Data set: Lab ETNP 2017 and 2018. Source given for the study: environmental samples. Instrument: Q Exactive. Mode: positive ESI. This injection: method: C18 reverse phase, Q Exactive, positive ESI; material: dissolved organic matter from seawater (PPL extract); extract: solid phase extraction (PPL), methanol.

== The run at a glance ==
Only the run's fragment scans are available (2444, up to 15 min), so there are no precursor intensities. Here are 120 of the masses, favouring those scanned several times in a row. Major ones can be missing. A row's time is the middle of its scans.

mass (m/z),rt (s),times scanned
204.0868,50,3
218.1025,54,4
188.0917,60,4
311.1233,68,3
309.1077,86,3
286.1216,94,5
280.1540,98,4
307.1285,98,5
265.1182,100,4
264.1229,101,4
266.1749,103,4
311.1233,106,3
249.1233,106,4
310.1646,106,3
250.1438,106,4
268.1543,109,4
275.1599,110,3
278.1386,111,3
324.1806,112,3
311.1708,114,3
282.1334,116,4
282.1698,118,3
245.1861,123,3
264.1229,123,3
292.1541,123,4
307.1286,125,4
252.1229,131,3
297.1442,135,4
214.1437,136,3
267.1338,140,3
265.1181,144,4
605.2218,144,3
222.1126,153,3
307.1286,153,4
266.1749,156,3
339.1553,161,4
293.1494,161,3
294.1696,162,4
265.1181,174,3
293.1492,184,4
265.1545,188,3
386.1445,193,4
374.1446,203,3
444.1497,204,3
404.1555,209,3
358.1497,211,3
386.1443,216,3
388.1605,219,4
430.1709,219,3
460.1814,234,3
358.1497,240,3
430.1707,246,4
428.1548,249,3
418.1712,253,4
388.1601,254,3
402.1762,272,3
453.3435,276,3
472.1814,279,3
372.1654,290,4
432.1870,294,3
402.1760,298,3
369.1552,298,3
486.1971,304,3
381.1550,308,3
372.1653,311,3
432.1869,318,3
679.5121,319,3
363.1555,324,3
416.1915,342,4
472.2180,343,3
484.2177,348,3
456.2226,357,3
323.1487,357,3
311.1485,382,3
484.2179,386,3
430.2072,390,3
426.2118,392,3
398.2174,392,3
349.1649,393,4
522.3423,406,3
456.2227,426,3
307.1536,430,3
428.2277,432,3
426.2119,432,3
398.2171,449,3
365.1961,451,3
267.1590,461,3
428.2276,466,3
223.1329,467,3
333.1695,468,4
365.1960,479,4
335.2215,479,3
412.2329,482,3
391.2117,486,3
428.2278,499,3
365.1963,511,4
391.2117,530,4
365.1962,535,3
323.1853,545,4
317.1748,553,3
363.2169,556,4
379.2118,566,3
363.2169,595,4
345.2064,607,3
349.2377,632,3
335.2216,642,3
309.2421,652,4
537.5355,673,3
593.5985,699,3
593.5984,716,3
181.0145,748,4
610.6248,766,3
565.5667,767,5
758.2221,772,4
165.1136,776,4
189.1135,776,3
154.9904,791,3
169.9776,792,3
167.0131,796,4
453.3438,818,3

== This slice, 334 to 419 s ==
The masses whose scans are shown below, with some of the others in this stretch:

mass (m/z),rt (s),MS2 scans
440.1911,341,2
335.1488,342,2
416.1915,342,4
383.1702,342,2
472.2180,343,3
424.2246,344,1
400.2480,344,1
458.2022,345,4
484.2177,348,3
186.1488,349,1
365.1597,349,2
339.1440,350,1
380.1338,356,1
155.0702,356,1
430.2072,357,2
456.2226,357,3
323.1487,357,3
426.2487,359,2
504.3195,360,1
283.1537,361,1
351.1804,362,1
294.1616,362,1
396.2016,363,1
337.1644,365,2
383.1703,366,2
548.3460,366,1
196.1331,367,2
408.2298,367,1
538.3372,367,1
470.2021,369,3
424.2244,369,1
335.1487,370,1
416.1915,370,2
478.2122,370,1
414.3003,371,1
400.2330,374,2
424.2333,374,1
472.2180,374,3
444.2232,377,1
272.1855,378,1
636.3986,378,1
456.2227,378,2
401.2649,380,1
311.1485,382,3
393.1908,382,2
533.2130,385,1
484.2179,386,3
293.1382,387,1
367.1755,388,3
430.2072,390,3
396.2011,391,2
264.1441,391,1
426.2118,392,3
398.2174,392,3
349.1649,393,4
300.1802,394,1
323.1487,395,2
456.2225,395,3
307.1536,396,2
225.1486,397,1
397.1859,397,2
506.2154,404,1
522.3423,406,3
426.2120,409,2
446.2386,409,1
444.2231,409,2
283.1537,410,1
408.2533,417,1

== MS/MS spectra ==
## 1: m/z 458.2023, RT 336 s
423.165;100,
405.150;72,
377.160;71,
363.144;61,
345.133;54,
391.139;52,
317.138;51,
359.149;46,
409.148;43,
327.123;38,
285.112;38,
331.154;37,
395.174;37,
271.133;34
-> Fragment formulas: 423.165 C21H27O9+, 377.160 C20H25O7+. Ion formula C21H32NO10+; adduct and structure open.

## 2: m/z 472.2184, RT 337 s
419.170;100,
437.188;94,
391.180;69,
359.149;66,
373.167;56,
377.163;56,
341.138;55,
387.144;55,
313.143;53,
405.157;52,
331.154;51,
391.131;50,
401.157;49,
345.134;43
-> Fragment formulas: 419.170 C22H27O8+, 359.149 C20H23O6+, 341.138 C20H21O5+. Likely formula C22H30O10 ([M+NH4]+, ion C22H34NO10+).

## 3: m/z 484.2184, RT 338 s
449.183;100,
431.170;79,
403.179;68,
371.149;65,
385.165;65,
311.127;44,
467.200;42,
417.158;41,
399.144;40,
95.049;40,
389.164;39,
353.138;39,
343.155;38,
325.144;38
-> Assigned product ions: 431.170 C23H27O8+, 385.165 C22H25O6+, 371.149 C21H23O6+. Likely formula C23H30O10 ([M+NH4]+, ion C23H34NO10+).

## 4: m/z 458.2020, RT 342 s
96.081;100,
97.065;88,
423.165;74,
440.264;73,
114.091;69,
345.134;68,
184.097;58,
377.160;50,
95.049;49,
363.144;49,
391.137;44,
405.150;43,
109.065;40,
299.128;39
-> Peaks explained: 423.165 C21H27O9+, 97.065 C6H9O+. Ion formula C21H32NO10+; adduct and structure open.

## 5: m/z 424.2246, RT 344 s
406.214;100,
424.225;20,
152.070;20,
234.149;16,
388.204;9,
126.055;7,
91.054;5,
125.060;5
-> Fragments: 406.214 C23H33ClNO3+, 388.204 C23H31ClNO2+, 234.149 C14H20NO2+, 152.070 C8H10NO2+, 126.055 C6H8NO2+, 91.054 C7H7+. Likely formula C23H34ClNO4 ([M+H]+, ion C23H35ClNO4+).

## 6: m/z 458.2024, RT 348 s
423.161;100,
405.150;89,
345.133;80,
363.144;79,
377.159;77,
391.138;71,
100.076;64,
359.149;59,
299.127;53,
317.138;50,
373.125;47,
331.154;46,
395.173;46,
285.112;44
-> Fragment formulas: 363.144 C19H23O7+, 345.133 C19H21O6+. Ion formula C21H32NO10+; adduct and structure open.

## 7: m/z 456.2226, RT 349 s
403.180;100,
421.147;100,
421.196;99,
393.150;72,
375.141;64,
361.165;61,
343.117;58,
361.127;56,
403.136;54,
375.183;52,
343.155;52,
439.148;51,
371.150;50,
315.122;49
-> Fragments: 361.165 C20H25O6+, 361.127 C19H21O7+, 343.117 C19H19O6+. Ion formula C22H34NO9+; adduct and structure open.

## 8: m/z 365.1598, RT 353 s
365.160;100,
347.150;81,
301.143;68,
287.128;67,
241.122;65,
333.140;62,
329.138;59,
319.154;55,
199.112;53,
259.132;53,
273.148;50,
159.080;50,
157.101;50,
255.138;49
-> Losses from the precursor: 2 H2O to 329.138, CH2O2 to 319.154, CH2O2 + H2O to 301.143. Assigned ions: 301.143 C18H21O4+, 287.128 C17H19O4+. Likely formula C19H24O7 ([M+H]+, ion C19H25O7+).

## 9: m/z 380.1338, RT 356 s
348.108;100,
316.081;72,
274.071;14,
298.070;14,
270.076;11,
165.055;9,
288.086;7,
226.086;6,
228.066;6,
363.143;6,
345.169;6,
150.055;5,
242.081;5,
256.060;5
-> Fragment formulas: 348.108 C17H18NO7+, 316.081 C16H14NO6+, 298.070 C16H12NO5+, 274.071 C14H12NO5+. Likely formula C18H21NO8 ([M+H]+, ion C18H22NO8+).

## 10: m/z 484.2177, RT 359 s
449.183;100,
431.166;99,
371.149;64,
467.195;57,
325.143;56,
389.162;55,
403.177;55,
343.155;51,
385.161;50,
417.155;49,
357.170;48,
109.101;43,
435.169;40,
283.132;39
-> Likely formula C23H30O10 ([M+NH4]+, ion C23H34NO10+).

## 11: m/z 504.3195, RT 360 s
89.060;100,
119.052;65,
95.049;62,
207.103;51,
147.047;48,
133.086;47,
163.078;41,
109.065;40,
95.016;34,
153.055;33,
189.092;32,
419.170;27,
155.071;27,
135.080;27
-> Small ions: 155.071 C8H11O3+, 153.055 C8H9O3+, 109.065 C7H9O+, 95.049 C6H7O+, 89.060 C4H9O2+.

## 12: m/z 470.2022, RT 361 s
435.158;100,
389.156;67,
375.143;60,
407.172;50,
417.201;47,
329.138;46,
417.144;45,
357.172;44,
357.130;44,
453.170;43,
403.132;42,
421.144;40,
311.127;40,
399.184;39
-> Ion formula C22H32NO10+; adduct and structure open.

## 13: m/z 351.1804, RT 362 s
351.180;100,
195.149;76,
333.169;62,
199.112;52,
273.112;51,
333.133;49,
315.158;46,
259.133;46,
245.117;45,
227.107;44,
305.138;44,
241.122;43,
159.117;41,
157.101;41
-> Losses from the precursor: H2O to 333.169, 2 H2O to 315.158, C2H6O to 305.138. Fragments: 333.169 C19H25O5+, 315.158 C19H23O4+, 273.112 C16H17O4+, 259.133 C16H19O3+, 245.117 C15H17O3+, 199.112 C14H15O+. Ion formula probably C19H27O6+.
Structure candidates, most likely first:
0.15 C=C1C(=O)OC2CC(C)C3C(O)CC(=O)C3(C)C(OC(=O)C(C)C)C12 as [M+H]+
0.06 diversifolin, C=C1C(=O)OC2C=C(C)C3(O)CCC(C)(CC(OC(=O)C(C)C)C12)O3 as [M+H]+
0.06 2alpha-Hydroxytirotundin, C=C1C(=O)OC2CC(C)C3(O)OC(C)(CC(OC(=O)C(C)C)C12)CC3O as [M+H-H2O]+
0.73 not listed

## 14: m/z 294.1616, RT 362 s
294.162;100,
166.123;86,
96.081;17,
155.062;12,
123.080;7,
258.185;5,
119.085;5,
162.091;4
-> Small ions: 166.123 C10H16NO+, 123.080 C8H11O+, 119.085 C9H11+, 96.081 C6H10N+. Candidate ion formulas, none certain: C17H25ClNO+, score 0.32.

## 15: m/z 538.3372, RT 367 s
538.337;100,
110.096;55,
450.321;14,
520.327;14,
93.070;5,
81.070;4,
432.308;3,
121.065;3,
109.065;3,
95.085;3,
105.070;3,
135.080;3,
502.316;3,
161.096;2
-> Assigned product ions: 520.327 C29H46NO7+, 450.321 C26H44NO5+, 110.096 C7H12N+. Ion formula C29H48NO8+; adduct and structure open.

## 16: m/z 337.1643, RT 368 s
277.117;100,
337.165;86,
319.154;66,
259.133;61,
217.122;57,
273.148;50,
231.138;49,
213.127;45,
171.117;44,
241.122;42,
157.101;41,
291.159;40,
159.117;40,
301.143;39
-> Losses from the precursor: H2O to 319.154, 2 H2O to 301.143, CH2O2 to 291.159, CH2O2 + H2O to 273.148. Assigned ions: 319.154 C18H23O5+, 273.148 C17H21O3+, 259.133 C16H19O3+, 231.138 C15H19O2+, 217.122 C14H17O2+, 213.127 C15H17O+. Likely formula C18H24O6 ([M+H]+, ion C18H25O6+).

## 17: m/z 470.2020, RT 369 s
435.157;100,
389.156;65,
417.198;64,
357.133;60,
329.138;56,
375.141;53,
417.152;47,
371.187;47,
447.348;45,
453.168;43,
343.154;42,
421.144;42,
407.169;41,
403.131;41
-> Ion formula C22H32NO10+; adduct and structure open. A better scan would help confirm this.

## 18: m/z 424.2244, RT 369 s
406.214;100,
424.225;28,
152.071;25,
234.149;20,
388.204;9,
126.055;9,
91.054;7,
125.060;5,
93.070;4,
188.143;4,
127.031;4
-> Assigned product ions: 406.214 C23H33ClNO3+, 152.071 C8H10NO2+. Likely formula C23H34ClNO4 ([M+H]+, ion C23H35ClNO4+).

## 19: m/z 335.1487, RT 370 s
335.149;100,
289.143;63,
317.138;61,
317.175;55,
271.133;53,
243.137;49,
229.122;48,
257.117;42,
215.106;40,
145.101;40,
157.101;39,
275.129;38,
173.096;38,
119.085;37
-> Losses from the precursor: H2O to 317.138, CH2O2 to 289.143, C2H4O2 to 275.129, CH2O2 + H2O to 271.133. Peaks explained: 317.138 C18H21O5+, 289.143 C17H21O4+, 271.133 C17H19O3+. Likely formula C18H22O6 ([M+H]+, ion C18H23O6+).

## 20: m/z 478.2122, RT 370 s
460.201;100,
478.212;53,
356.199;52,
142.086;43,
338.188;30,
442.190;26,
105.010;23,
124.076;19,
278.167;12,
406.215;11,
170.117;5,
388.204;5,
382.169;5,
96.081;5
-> Losses from the precursor: H2O to 460.201, 2 H2O to 442.190. Small ions: 142.086 C7H12NO2+, 124.076 C7H10NO+.

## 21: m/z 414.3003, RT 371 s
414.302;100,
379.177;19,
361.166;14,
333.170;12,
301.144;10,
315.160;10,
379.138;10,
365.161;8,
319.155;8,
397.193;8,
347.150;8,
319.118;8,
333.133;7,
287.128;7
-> Unknown.

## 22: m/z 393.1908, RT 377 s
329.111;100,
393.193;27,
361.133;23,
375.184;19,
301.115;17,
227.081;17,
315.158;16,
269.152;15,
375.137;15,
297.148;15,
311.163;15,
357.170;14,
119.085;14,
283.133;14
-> Losses from the precursor: 2 H2O to 357.170. Peaks explained: 315.158 C19H23O4+, 297.148 C19H21O3+. Likely formula C21H28O7 ([M+H]+, ion C21H29O7+).

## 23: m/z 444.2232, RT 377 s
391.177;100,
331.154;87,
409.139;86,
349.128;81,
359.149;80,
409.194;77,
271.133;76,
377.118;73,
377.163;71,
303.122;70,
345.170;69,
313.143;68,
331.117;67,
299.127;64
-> Assigned product ions: 391.177 C21H27O7+, 359.149 C20H23O6+, 349.128 C18H21O7+, 345.170 C20H25O5+, 331.154 C19H23O5+, 313.143 C19H21O4+. Likely formula C21H30O9 ([M+NH4]+, ion C21H34NO9+).

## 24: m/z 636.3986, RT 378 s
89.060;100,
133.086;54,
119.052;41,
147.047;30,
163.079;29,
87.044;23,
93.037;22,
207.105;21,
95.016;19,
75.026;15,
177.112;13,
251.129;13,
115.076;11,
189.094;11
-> Ion formula probably C31H58NO12+. This spectrum alone may not be enough to confirm it.

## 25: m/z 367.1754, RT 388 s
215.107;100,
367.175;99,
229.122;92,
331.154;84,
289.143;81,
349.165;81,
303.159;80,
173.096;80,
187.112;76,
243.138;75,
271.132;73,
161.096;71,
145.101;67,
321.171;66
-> Peaks explained: 229.122 C15H17O2+, 215.107 C14H15O2+. Ion formula C19H27O7+; adduct and structure open.

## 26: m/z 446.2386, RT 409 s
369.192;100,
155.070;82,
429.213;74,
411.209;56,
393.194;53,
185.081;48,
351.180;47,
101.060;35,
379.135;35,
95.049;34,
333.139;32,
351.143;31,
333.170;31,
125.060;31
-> Assigned ions: 369.192 C19H29O7+, 155.070 C8H11O3+. Ion formula C21H36NO9+; adduct and structure open.

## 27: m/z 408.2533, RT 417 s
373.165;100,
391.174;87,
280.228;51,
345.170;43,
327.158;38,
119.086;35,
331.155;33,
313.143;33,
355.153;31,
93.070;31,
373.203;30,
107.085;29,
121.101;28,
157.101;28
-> Small ions: 121.101 C9H13+, 119.086 C9H11+, 107.085 C8H11+, 93.070 C7H9+.

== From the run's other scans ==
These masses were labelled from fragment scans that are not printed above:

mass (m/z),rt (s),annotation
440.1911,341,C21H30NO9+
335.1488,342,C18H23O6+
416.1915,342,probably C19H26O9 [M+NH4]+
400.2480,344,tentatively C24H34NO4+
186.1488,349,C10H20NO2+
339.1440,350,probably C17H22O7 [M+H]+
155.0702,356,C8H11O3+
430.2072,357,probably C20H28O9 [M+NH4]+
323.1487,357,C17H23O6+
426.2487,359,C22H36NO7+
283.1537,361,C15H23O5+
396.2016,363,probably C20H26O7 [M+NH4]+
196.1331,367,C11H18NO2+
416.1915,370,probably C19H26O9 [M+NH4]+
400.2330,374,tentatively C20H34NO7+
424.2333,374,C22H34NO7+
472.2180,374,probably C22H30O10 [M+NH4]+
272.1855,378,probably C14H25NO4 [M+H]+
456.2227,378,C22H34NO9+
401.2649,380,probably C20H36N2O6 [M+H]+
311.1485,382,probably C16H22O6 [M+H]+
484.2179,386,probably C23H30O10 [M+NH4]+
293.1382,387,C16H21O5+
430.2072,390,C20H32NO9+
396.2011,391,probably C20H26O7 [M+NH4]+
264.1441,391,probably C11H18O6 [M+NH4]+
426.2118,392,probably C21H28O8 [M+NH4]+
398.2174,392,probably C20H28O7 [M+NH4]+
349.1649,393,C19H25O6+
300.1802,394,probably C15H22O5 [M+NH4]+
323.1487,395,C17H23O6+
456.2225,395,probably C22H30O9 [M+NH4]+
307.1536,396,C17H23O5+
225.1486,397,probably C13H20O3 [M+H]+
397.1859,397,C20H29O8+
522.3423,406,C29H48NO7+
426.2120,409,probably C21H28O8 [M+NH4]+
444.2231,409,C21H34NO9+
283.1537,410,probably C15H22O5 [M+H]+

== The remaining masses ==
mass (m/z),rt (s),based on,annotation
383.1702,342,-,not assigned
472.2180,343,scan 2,probably C22H30O10 [M+NH4]+
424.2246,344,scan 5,probably C23H34ClNO4 [M+H]+
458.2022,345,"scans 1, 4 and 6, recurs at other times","C21H32NO10+ (perhaps background, or a peak's tail)"
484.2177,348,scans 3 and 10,probably C23H30O10 [M+NH4]+
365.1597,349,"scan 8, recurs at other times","probably C19H24O7 [M+H]+ (perhaps background, or a peak's tail)"
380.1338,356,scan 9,probably C18H21NO8 [M+H]+
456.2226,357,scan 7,probably C22H34NO9+
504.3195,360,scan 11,not assigned
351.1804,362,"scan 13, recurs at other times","tentatively C19H27O6+ (perhaps background, or a peak's tail)"
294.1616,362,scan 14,not assigned
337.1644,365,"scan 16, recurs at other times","probably C18H24O6 [M+H]+ (perhaps background, or a peak's tail)"
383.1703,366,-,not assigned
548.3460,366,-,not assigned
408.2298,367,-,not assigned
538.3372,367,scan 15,C29H48NO8+
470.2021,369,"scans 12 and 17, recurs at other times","C22H32NO10+ (perhaps background, or a peak's tail)"
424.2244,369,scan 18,probably C23H34ClNO4 [M+H]+
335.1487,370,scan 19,probably C18H22O6 [M+H]+
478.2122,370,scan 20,not assigned
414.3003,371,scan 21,not assigned
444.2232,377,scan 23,probably C21H30O9 [M+NH4]+
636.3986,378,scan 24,tentatively C31H58NO12+
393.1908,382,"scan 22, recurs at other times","probably C21H28O7 [M+H]+ (perhaps background, or a peak's tail)"
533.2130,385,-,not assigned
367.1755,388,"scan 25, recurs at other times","C19H27O7+ (perhaps background, or a peak's tail)"
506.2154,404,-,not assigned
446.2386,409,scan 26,C21H36NO9+
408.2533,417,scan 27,not assigned